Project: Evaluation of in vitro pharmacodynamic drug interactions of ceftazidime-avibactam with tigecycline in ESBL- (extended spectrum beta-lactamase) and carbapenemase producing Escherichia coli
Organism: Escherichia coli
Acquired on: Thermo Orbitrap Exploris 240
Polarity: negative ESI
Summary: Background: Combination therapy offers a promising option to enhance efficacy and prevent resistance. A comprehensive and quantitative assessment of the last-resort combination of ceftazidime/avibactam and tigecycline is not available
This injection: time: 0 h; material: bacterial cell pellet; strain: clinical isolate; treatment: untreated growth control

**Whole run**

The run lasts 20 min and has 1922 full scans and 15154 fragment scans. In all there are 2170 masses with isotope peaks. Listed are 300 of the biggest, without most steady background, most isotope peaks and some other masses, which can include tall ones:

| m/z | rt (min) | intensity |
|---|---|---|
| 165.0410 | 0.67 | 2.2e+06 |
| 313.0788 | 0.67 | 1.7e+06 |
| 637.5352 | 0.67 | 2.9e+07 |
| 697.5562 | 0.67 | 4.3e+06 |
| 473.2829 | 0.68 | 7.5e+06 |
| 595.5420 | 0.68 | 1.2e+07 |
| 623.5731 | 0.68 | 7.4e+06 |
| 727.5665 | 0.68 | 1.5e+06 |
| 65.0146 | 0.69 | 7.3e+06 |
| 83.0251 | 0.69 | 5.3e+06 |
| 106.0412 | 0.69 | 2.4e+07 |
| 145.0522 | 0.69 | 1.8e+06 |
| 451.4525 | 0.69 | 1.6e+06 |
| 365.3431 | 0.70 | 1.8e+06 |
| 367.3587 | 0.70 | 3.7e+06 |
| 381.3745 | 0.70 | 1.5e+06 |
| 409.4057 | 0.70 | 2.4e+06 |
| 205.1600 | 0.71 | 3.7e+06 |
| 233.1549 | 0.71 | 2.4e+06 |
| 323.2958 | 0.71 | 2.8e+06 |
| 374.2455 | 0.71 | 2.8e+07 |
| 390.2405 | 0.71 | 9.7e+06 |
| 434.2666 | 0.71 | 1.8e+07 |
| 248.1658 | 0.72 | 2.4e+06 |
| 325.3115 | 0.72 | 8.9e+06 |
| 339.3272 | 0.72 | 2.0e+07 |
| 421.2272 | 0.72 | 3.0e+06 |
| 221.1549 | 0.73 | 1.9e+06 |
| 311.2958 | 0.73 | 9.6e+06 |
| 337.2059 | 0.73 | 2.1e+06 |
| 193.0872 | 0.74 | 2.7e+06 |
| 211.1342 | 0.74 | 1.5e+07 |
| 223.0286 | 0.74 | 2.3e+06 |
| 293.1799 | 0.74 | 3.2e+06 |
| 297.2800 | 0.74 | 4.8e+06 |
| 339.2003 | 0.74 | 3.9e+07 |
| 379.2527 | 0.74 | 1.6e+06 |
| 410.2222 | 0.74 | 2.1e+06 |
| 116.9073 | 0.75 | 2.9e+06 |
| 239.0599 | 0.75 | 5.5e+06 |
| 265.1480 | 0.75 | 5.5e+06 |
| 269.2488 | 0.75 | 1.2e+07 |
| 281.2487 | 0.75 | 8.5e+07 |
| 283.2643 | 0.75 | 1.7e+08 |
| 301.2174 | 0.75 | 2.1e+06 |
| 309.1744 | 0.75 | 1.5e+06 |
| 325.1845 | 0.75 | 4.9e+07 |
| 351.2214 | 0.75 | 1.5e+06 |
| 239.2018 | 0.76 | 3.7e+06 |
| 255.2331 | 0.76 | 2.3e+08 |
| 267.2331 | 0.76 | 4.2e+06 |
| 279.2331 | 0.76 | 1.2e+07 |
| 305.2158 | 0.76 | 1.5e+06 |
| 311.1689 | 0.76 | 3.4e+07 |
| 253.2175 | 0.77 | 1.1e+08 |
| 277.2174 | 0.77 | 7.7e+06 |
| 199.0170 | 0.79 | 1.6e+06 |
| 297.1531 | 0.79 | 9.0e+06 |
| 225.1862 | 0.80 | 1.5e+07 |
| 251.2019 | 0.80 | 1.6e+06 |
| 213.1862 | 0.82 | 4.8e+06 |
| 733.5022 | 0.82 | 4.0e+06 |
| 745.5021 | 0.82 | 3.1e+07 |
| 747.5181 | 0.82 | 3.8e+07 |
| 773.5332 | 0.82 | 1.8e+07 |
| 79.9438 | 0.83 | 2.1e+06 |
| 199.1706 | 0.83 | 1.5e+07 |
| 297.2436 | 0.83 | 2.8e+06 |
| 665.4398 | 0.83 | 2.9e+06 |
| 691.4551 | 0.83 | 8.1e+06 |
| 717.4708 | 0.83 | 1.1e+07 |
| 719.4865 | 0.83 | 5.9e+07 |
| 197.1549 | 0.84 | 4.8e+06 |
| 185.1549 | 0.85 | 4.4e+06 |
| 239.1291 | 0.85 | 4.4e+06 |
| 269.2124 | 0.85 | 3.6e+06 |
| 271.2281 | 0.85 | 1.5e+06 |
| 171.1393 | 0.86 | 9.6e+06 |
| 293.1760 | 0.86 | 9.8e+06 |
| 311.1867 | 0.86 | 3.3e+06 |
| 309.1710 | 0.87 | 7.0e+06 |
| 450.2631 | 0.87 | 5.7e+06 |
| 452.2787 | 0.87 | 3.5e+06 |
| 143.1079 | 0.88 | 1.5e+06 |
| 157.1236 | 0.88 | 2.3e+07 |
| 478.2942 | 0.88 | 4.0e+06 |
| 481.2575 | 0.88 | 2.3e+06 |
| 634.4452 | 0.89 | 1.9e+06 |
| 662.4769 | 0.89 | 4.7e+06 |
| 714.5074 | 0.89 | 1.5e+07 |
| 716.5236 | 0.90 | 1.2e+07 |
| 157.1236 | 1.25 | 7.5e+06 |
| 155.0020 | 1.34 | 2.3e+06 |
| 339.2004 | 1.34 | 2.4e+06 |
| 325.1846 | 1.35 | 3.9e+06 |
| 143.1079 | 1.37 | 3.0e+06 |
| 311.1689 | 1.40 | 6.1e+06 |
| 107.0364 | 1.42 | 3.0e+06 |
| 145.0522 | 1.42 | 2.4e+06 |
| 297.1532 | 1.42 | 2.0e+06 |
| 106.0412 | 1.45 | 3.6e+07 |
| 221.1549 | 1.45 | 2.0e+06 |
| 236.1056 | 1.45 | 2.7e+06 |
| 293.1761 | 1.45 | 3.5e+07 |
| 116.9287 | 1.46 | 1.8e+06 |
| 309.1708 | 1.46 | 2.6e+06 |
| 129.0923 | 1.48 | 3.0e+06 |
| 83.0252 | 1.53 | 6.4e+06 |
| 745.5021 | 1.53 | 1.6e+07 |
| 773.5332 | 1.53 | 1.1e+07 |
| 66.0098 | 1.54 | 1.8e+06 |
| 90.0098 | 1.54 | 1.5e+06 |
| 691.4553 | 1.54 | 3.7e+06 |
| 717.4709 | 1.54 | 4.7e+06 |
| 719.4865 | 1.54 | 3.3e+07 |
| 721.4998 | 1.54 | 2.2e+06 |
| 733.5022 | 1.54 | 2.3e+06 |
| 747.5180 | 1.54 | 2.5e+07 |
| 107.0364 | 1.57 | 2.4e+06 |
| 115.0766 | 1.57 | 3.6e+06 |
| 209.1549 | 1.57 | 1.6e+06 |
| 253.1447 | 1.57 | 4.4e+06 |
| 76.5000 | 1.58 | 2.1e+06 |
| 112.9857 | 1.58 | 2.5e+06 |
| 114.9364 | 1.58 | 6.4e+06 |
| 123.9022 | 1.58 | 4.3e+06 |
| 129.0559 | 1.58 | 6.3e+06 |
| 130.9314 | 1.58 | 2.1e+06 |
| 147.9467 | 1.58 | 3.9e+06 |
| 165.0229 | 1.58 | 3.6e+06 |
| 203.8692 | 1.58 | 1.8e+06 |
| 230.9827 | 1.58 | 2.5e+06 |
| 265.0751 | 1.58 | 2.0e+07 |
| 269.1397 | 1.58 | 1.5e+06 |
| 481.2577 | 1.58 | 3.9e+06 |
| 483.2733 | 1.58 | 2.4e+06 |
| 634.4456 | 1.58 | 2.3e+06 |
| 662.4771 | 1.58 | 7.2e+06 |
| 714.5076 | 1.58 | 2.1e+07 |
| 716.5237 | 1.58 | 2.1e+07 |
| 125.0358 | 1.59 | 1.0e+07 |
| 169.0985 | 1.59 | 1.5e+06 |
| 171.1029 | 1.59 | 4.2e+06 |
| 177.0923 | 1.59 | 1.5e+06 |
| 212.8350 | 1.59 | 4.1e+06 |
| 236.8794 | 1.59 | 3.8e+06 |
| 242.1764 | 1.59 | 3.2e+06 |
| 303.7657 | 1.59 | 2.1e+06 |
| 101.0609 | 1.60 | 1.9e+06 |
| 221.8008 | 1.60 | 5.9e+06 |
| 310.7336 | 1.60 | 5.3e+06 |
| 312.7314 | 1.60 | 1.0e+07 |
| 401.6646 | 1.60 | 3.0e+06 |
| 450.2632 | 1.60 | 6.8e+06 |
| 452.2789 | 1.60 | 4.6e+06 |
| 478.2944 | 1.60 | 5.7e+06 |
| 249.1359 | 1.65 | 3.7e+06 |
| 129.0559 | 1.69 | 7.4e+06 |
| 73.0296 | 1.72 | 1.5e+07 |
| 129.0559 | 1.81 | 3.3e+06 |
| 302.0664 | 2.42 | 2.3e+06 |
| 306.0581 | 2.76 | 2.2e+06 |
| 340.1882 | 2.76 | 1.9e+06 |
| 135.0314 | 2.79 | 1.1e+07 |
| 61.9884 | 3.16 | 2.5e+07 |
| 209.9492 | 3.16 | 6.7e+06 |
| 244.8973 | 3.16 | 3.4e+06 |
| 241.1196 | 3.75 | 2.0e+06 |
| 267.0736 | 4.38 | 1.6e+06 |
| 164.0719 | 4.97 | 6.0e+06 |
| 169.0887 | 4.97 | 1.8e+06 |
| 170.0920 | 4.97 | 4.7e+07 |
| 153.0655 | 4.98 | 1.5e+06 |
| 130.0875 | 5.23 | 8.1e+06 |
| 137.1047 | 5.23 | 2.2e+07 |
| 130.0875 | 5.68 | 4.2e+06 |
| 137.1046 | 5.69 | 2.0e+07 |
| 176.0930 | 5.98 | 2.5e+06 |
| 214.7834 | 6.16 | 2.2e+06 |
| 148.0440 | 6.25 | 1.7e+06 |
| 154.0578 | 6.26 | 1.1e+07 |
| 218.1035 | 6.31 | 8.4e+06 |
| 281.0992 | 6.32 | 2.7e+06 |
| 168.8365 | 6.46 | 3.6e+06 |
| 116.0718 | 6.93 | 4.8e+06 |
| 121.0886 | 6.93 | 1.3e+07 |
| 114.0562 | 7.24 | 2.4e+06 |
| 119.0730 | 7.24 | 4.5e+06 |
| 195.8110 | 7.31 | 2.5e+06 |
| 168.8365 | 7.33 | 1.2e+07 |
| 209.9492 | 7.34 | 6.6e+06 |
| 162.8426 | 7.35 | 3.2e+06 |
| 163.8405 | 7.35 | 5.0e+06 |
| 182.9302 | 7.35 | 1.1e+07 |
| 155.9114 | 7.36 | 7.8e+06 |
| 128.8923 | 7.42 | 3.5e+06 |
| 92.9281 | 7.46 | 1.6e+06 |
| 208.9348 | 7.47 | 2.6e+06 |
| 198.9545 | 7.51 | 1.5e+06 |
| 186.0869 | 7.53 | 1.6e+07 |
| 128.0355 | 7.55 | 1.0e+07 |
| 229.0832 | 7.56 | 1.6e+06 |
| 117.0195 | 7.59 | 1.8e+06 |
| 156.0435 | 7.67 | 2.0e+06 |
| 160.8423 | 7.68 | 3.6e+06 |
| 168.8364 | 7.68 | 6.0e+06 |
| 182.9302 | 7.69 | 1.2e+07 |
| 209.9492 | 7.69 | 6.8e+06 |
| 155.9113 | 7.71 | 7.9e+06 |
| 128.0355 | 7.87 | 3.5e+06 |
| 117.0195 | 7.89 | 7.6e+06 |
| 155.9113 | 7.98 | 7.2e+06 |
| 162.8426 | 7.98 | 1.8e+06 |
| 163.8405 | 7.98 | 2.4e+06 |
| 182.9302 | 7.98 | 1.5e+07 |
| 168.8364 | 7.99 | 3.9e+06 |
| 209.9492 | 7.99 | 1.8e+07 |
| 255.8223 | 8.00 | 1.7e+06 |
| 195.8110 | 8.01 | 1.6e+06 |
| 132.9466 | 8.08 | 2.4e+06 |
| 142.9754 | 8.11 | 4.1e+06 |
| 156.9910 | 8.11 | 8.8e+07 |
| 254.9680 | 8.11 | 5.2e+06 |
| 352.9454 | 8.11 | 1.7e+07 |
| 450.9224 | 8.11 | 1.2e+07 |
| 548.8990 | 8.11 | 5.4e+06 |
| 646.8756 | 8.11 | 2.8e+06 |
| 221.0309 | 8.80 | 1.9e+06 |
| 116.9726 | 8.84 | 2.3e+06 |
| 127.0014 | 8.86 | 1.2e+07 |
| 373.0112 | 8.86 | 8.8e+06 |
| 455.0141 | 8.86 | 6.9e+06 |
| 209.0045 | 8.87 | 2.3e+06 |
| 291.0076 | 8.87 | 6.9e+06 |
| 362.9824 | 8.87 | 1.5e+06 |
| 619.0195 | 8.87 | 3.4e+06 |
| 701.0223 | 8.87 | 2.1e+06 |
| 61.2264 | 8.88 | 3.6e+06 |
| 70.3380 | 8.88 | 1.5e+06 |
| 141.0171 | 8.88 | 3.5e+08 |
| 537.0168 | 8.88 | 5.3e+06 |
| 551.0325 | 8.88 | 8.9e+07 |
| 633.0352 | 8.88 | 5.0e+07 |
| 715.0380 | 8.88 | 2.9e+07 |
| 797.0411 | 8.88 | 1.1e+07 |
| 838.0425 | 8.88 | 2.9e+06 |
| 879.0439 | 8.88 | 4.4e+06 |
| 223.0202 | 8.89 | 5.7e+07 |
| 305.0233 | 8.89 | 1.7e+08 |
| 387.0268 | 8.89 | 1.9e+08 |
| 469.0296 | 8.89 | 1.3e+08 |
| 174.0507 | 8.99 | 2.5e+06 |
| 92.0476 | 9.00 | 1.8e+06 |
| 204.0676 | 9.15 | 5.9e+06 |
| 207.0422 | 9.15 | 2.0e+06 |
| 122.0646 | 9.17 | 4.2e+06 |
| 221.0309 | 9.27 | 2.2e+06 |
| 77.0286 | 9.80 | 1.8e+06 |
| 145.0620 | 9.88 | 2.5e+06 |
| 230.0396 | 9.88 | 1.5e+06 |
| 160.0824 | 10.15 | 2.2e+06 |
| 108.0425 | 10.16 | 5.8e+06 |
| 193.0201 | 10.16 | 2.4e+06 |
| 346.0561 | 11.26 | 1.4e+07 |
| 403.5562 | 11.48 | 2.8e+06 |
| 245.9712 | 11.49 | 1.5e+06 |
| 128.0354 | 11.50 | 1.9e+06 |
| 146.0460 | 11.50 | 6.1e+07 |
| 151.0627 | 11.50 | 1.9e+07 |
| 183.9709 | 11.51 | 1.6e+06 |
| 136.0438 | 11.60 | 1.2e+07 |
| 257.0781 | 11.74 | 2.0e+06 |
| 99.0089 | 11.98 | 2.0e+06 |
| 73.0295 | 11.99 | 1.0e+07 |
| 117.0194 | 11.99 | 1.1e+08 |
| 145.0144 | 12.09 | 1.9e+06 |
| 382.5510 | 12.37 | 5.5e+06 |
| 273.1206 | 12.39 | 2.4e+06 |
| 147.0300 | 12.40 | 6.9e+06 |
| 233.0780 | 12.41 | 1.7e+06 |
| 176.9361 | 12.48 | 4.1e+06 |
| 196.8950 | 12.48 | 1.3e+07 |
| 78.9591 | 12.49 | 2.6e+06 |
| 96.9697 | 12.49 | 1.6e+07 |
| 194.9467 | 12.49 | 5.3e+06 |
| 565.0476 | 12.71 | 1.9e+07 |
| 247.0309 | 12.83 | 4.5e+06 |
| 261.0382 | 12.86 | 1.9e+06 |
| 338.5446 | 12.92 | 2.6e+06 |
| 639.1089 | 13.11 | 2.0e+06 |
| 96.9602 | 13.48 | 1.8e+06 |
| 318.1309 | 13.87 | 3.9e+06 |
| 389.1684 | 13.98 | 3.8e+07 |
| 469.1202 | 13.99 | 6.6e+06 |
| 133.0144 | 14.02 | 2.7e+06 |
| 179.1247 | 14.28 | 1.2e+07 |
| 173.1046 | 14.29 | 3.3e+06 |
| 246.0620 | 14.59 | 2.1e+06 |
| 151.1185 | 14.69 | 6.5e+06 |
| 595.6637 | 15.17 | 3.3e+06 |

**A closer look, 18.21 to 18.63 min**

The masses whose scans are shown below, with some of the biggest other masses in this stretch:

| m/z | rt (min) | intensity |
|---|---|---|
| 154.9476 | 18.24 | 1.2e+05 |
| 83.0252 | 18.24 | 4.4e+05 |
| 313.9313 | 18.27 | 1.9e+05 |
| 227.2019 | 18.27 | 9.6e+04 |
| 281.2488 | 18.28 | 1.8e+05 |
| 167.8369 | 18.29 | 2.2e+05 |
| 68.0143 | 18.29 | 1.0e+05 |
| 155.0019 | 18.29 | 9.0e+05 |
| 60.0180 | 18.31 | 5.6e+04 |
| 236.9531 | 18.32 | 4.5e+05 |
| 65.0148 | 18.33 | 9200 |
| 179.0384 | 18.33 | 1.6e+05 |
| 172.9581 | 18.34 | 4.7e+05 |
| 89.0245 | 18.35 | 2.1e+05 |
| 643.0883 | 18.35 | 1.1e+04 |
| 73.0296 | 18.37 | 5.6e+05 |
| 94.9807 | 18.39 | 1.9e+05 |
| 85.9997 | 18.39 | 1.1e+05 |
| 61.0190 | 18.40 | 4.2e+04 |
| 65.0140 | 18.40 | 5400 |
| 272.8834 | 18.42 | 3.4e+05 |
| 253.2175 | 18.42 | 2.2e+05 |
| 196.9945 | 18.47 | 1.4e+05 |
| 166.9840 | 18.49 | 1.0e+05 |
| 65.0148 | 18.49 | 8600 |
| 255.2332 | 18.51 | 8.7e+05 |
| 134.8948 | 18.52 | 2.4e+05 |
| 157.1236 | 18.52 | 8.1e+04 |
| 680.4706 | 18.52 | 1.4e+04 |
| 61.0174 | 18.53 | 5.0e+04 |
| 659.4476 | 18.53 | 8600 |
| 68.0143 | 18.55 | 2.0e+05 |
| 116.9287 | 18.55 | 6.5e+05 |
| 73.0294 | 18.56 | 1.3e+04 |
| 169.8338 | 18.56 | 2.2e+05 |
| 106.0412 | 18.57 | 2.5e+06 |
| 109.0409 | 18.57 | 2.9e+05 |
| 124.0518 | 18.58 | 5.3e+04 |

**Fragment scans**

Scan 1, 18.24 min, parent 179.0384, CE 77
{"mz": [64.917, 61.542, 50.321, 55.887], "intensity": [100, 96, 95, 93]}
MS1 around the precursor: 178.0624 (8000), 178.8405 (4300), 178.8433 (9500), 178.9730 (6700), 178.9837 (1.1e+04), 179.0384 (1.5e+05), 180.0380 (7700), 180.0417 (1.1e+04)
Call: Tentative composition C6H11O4S-. This scan alone may not settle the call. Some main peaks are unassigned, so the spectrum may be mixed.

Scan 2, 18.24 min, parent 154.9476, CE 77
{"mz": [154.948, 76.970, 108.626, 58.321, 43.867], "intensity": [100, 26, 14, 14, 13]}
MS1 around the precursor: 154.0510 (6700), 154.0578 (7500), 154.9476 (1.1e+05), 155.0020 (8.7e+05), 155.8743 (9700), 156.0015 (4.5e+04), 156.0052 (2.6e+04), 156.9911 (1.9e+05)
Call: Tentative composition C2H3O4S2-. This scan alone may not settle the call. The spectrum may be mixed.

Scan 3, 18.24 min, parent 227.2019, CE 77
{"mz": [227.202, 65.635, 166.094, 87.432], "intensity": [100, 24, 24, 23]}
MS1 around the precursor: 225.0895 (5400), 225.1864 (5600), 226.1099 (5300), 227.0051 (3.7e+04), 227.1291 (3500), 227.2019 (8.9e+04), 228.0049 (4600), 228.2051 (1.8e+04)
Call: The ion is C14H27O2-. This scan alone may not settle the call.

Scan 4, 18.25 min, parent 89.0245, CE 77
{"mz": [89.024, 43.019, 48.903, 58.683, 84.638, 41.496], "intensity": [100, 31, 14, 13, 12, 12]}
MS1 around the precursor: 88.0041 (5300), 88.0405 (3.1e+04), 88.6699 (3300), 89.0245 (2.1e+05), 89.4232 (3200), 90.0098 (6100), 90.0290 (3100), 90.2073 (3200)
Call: The ion is C3H5O3-. This scan alone may not settle the call.

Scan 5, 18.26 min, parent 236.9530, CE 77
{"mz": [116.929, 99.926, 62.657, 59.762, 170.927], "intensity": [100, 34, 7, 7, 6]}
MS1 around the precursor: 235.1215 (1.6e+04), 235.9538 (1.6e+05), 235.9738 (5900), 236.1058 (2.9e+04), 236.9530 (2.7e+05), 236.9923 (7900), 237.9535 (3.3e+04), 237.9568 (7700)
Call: Reads as inorganic or metal-containing ion. This scan alone may not settle the call. (p = 0.78)

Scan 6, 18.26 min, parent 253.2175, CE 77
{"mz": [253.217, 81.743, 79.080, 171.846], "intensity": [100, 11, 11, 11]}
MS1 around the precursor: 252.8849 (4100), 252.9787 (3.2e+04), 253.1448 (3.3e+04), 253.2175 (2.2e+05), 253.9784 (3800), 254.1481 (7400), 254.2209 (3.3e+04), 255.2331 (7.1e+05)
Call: The ion is C16H29O2-. This scan alone may not settle the call.

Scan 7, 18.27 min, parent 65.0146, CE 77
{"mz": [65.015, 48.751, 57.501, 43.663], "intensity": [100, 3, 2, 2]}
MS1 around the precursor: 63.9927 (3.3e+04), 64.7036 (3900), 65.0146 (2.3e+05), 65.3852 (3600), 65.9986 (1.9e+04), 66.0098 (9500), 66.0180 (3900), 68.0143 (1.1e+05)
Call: The ion is C3HN2-. This scan alone may not settle the call.

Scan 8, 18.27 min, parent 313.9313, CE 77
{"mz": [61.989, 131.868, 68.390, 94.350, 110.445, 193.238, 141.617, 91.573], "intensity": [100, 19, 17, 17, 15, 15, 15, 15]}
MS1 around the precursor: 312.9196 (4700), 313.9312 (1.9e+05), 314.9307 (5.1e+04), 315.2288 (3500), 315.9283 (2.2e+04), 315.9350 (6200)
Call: Reads as inorganic or metal-containing ion. This scan alone may not settle the call. (p = 0.78)

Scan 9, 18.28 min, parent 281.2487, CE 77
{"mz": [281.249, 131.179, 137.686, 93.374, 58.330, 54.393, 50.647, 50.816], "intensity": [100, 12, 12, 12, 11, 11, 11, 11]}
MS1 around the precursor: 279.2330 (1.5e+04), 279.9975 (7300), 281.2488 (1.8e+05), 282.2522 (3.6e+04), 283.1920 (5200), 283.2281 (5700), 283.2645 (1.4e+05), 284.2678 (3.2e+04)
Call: Tentative composition C18H33O2-. This scan alone may not settle the call.

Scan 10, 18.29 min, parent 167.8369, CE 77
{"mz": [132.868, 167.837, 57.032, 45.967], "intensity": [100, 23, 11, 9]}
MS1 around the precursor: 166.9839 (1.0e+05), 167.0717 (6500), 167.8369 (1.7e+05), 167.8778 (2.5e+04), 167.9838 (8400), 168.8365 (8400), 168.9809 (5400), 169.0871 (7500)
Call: Reads as inorganic or metal-containing ion. This scan alone may not settle the call. (p = 0.78)

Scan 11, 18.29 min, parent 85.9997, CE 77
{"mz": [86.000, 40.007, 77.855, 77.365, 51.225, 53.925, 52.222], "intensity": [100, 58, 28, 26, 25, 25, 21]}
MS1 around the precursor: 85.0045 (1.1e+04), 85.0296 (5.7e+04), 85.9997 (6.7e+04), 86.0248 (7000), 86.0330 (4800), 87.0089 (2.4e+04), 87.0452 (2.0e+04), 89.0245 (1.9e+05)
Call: The ion is CN3O2-. This scan alone may not settle the call.

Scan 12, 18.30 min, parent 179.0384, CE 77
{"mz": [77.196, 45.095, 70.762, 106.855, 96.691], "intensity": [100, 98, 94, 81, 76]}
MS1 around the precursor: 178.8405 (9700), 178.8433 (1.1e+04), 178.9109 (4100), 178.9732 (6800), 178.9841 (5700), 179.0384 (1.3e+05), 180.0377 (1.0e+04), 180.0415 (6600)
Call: Tentative composition C6H11O4S-. This scan alone may not settle the call. Some main peaks are unassigned, so the spectrum may be mixed.

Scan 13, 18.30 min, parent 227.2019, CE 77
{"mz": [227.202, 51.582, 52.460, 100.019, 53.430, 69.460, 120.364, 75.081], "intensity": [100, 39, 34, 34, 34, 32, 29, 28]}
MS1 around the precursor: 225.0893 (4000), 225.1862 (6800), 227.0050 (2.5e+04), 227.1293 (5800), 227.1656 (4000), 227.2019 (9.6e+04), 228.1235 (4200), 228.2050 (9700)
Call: Tentative composition C14H27O2-. This scan alone may not settle the call. Some main peaks are unassigned, so the spectrum may be mixed.

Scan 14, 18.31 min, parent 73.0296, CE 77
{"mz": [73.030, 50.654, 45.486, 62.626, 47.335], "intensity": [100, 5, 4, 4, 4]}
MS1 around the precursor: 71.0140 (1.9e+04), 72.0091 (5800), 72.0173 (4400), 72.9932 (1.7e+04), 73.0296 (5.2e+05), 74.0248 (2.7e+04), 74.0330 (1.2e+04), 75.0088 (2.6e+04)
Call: The ion is C3H5O2-. This scan alone may not settle the call.

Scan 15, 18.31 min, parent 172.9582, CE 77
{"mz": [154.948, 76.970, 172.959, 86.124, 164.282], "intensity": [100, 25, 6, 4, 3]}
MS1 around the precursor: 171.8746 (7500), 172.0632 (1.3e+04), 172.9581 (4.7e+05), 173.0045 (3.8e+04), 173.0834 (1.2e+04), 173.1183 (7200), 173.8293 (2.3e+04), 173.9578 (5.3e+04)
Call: Tentative composition C2H5O5S2-. This scan alone may not settle the call. (p = 0.77).
Peak formulas, by exact mass: 172.959 = precursor; 154.948 = C2H3O4S2-; 76.970 = CHO2S-

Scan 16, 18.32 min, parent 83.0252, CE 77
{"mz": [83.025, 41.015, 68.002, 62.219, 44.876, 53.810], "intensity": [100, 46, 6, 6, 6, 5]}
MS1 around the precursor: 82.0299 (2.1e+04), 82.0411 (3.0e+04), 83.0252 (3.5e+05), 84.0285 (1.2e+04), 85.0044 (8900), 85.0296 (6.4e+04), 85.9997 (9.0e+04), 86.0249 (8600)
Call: Ion C3H3N2O-, likely [M-H]- of C3H4N2O; structure open. (p = 0.98).
Candidates for C3H4N2O [M-H]-, with the chance of each: N-cyanoacetamide, CC(=O)NC#N, p=43%; something else, p=57%
Peak formulas, by exact mass: 83.025 = precursor; 68.002 = C2N2O-•

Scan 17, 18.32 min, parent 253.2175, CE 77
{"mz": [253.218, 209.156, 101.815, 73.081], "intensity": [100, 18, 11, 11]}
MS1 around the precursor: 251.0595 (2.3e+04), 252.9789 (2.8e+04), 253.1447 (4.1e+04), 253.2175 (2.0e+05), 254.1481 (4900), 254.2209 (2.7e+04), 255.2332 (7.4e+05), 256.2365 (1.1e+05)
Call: The ion is C16H29O2-. This scan alone may not settle the call.

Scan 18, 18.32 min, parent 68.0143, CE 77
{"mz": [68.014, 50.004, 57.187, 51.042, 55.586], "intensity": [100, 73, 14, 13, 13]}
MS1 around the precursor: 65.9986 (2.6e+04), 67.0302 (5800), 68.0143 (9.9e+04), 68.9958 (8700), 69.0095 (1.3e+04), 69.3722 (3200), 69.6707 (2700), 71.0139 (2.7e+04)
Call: Ion C3H2NO-, likely [M-H]- of C3H3NO; structure open. (p = 0.91).
Peak formulas, by exact mass: 68.014 = precursor; 50.004 = C3N-

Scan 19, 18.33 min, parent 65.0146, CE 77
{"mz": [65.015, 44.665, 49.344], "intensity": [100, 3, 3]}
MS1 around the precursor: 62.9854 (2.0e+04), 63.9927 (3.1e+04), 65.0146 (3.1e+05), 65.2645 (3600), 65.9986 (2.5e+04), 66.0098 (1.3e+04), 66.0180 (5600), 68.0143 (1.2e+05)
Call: The ion is C3HN2-. This scan alone may not settle the call.

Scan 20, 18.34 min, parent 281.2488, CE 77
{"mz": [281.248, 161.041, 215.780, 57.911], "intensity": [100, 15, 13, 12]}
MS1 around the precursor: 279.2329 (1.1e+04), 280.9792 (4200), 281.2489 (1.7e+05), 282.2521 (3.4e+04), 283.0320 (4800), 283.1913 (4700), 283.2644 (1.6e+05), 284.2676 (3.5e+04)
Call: The ion is C18H33O2-.

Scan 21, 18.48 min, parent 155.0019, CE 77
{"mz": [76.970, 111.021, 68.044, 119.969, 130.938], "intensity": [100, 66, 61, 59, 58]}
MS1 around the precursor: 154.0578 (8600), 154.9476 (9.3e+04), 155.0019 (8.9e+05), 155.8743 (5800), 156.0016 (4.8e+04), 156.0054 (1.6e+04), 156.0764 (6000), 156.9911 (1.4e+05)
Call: Tentative composition C3H7O5S-.

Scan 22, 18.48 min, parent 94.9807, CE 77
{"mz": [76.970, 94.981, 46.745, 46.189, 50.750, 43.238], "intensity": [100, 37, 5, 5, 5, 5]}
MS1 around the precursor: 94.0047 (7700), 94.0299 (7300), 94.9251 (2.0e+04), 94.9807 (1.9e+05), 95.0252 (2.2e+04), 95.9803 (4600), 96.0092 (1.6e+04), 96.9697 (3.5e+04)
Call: The ion is CH3O3S-. This scan alone may not settle the call. (p = 0.94).
Candidates for CH4O3S [M-H]-, with the chance of each: Methanesulfonic acid, CS(=O)(=O)O, p=23%; C=S(=O)(O)O, p=4%; something else, p=73%
Peak formulas, by exact mass: 94.981 = precursor; 76.970 = CHO2S-

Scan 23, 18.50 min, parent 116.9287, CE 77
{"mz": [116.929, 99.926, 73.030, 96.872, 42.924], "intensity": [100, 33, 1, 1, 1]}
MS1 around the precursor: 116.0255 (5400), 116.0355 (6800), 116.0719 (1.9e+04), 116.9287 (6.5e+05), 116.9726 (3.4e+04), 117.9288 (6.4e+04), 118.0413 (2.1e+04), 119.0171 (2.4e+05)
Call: Reads as inorganic or metal-containing ion. (p = 0.65)

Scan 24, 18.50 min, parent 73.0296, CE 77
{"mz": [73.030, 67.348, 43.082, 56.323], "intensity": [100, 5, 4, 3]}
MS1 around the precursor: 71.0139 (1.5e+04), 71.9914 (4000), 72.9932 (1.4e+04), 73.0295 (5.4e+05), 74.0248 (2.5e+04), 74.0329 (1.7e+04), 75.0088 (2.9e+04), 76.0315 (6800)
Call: Tentative composition C3H5O2-. This scan alone may not settle the call.

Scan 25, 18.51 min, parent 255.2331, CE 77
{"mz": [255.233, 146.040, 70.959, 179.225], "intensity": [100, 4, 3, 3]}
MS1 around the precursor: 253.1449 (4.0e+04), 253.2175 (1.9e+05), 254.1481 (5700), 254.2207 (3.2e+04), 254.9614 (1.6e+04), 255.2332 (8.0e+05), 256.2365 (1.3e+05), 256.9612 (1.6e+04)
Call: The ion is C16H31O2-.

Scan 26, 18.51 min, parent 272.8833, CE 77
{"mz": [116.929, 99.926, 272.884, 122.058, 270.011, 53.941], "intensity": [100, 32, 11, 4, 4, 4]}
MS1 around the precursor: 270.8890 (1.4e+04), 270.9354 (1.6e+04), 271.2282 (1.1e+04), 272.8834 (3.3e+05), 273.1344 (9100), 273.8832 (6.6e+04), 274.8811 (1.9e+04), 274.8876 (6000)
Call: Reads as inorganic or metal-containing ion. (p = 0.65)

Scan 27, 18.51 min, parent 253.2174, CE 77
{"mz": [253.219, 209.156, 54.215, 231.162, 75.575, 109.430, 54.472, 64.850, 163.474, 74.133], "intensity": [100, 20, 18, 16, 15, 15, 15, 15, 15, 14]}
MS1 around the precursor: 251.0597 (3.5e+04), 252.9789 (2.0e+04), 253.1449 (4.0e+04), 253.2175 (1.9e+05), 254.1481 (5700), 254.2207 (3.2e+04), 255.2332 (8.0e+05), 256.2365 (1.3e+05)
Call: The ion is C16H29O2-. This scan alone may not settle the call. Some main peaks are unassigned, so the spectrum may be mixed.

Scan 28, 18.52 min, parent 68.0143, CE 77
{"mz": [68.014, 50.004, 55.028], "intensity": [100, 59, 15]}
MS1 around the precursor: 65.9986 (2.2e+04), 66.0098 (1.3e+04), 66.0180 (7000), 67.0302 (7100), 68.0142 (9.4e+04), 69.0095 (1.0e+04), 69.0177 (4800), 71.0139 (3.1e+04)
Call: Ion C3H2NO-, likely [M-H]- of C3H3NO; structure open. This scan alone may not settle the call. (p = 0.85).
Peak formulas, by exact mass: 68.014 = precursor; 50.004 = C3N-

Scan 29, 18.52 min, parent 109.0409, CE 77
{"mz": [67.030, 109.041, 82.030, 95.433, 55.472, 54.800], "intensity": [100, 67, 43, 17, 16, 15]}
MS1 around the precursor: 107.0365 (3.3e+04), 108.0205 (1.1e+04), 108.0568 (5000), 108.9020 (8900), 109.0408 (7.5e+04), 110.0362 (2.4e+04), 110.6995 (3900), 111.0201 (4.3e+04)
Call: Ion C5H5N2O-, likely [M-H]- of C5H6N2O; structure open. (p = 0.98).
Candidates for C5H6N2O [M-H]-, with the chance of each: N-[(Z)-2-cyanoethenyl]acetamide, CC(=O)NC=CC#N, p=31%; N-(1-cyanoethenyl)acetamide, C=C(C#N)NC(C)=O, p=12%; 1-Acetylimidazole, CC(=O)n1ccnc1, p=4%; something else, p=53%
Peak formulas, by exact mass: 109.041 = precursor; 82.030 = C4H4NO-; 67.030 = C3H3N2-

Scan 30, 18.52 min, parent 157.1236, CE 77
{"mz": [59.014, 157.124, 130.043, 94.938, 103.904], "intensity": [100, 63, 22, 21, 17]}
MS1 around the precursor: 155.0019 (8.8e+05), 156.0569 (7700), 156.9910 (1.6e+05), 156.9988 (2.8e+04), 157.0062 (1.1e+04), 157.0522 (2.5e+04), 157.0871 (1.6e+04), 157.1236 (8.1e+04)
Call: Ion C9H17O2-, likely [M-H]- of C9H18O2; structure open. (p = 0.79) The spectrum may be mixed.
Candidates for C9H18O2 [M-H]-, with the chance of each: Heptyl acetate, CCCCCCCOC(C)=O, p=26%; something else, p=74%
Peak formulas, by exact mass: 157.124 = precursor; 59.014 = C2H3O2-

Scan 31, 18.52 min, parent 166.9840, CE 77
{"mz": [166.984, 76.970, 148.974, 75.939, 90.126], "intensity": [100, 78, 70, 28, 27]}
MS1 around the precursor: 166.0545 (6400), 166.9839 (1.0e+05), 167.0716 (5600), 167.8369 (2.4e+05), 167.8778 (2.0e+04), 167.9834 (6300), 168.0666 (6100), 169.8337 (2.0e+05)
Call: Reads as inorganic or metal-containing ion. (p = 0.65)

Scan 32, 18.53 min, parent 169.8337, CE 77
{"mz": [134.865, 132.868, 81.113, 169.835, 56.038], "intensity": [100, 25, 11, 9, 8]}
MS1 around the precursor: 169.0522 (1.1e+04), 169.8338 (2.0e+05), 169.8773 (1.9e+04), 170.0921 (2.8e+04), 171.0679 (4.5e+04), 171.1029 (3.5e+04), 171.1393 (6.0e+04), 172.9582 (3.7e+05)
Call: Reads as inorganic or metal-containing ion. This scan alone may not settle the call. (p = 0.78)

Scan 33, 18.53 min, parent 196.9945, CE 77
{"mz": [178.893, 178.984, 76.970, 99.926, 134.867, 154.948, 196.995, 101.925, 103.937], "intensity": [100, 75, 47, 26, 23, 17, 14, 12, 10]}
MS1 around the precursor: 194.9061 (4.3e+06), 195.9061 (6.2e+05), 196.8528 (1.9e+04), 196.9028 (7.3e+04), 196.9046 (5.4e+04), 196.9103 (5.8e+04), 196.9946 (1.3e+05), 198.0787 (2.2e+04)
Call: Reads as inorganic or metal-containing ion. (p = 0.80) The spectrum may be mixed.

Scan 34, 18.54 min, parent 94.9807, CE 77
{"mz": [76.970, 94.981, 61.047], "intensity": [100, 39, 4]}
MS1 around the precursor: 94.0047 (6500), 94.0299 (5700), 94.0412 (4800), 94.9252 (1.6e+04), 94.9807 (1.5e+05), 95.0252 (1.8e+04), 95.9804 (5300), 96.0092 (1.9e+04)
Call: Ion CH3O3S-, likely [M-H]- of CH4O3S; structure open. This scan alone may not settle the call. (p = 0.72).
Candidates for CH4O3S [M-H]-, with the chance of each: Methanesulfonic acid, CS(=O)(=O)O, p=29%; C=S(=O)(O)O, p=5%; hydroxymethanesulfinic acid, O=S(O)CO, p=3%; something else, p=63%
Peak formulas, by exact mass: 94.981 = precursor; 76.970 = CHO2S-

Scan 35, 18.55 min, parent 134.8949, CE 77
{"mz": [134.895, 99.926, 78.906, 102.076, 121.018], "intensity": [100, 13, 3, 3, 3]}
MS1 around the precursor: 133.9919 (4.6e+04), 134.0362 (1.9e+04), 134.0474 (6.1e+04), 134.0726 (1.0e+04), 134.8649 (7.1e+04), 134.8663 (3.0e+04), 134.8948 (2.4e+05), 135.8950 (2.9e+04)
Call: Reads as inorganic or metal-containing ion. (p = 0.65)

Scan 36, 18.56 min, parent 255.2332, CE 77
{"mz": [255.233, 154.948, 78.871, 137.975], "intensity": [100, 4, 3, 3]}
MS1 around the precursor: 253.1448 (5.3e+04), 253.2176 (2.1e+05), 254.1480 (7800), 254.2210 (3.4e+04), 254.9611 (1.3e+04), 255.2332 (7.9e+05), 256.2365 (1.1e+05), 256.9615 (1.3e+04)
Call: The ion is C16H31O2-.

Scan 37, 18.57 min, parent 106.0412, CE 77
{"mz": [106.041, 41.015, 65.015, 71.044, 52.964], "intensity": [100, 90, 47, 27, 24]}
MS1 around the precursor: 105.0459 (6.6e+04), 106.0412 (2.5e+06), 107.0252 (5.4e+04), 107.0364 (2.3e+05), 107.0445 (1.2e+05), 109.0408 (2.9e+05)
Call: Ion C5H4N3-, likely [M-H]- of C5H5N3; structure open. (p = 0.88).
Peak formulas, by exact mass: 106.041 = precursor; 65.015 = C3HN2-

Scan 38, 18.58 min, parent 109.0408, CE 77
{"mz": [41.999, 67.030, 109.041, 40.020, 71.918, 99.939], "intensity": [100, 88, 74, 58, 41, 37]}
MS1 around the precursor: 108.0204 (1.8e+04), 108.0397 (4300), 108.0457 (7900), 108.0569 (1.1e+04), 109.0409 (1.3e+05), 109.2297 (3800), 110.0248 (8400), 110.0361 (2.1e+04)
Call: Ion C5H5N2O-, likely [M-H]- of C5H6N2O; structure open. (p = 0.89).
Candidates for C5H6N2O [M-H]-, with the chance of each: 1-Acetylimidazole, CC(=O)n1ccnc1, p=27%; something else, p=73%
Peak formulas, by exact mass: 109.041 = precursor; 67.030 = C3H3N2-; 41.999 = CNO-; 40.020 = C2H2N-

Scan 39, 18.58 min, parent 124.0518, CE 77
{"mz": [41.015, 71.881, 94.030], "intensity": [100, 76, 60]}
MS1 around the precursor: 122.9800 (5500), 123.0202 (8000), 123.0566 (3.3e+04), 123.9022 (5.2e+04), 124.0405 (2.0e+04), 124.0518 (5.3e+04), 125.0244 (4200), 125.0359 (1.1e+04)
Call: The ion is C5H6N3O-. The spectrum may be mixed.

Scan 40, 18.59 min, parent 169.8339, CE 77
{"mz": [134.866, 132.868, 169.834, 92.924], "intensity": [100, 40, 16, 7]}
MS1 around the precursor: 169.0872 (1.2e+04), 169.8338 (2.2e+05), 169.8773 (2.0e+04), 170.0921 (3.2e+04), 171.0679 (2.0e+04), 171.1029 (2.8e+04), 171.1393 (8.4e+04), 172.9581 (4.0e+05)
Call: Reads as inorganic or metal-containing ion. This scan alone may not settle the call. (p = 0.78)

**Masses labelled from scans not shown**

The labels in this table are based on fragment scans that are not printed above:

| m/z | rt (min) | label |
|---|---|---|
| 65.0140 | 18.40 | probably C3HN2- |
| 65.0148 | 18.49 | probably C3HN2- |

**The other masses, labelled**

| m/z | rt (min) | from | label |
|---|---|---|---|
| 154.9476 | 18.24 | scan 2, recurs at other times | tentatively C2H3O4S2- (the spectrum may be mixed) (perhaps background, or a peak's tail) |
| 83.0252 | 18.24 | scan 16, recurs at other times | probably C3H4N2O [M-H]- (perhaps background, or a peak's tail) |
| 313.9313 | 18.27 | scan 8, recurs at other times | probably an inorganic or metal-containing ion (perhaps background, or a peak's tail) |
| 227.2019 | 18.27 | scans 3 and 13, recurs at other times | probably C14H27O2- (perhaps background, or a peak's tail) |
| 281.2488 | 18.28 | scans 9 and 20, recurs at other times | tentatively C18H33O2- (perhaps background, or a peak's tail) |
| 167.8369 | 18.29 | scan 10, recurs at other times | probably an inorganic or metal-containing ion (perhaps background, or a peak's tail) |
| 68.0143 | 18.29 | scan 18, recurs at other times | probably C3H3NO [M-H]- (perhaps background, or a peak's tail) |
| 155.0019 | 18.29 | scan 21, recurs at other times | tentatively C3H7O5S- (perhaps background, or a peak's tail) |
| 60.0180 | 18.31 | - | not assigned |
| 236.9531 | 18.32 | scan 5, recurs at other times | probably an inorganic or metal-containing ion (perhaps background, or a peak's tail) |
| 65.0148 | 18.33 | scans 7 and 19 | probably C3HN2- |
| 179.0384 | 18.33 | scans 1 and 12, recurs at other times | tentatively C6H11O4S- (the spectrum may be mixed) (perhaps background, or a peak's tail) |
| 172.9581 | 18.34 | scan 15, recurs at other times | tentatively C2H5O5S2- (perhaps background, or a peak's tail) |
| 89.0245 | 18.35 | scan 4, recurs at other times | probably C3H5O3- (perhaps background, or a peak's tail) |
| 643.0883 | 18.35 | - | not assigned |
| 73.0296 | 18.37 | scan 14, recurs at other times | probably C3H5O2- (perhaps background, or a peak's tail) |
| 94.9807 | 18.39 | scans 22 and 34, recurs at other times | probably CH4O3S [M-H]- (perhaps background, or a peak's tail) |
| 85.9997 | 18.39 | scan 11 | probably CN3O2- |
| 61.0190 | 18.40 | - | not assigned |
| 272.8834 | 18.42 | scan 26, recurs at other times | probably an inorganic or metal-containing ion (perhaps background, or a peak's tail) |
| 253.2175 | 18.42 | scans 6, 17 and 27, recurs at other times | probably C16H29O2- (perhaps background, or a peak's tail) |
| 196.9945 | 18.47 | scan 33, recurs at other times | probably an inorganic or metal-containing ion (perhaps background, or a peak's tail) |
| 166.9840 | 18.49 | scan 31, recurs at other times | probably an inorganic or metal-containing ion (perhaps background, or a peak's tail) |
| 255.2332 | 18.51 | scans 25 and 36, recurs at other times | probably C16H31O2- (perhaps background, or a peak's tail) |
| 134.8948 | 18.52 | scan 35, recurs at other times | probably an inorganic or metal-containing ion (perhaps background, or a peak's tail) |
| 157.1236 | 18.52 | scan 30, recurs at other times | probably C9H18O2 [M-H]- (the spectrum may be mixed) (perhaps background, or a peak's tail) |
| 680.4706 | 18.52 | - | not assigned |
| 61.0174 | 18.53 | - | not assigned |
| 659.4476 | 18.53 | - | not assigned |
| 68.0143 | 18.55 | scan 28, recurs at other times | probably C3H3NO [M-H]- (perhaps background, or a peak's tail) |
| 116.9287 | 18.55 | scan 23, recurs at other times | probably an inorganic or metal-containing ion (perhaps background, or a peak's tail) |
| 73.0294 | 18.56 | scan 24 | tentatively C3H5O2- |
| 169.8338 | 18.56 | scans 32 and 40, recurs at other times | probably an inorganic or metal-containing ion (perhaps background, or a peak's tail) |
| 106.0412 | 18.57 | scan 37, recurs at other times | probably C5H5N3 [M-H]- (perhaps background, or a peak's tail) |
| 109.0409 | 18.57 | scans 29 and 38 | probably C5H6N2O [M-H]- |
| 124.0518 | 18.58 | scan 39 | probably C5H6N3O- (the spectrum may be mixed) |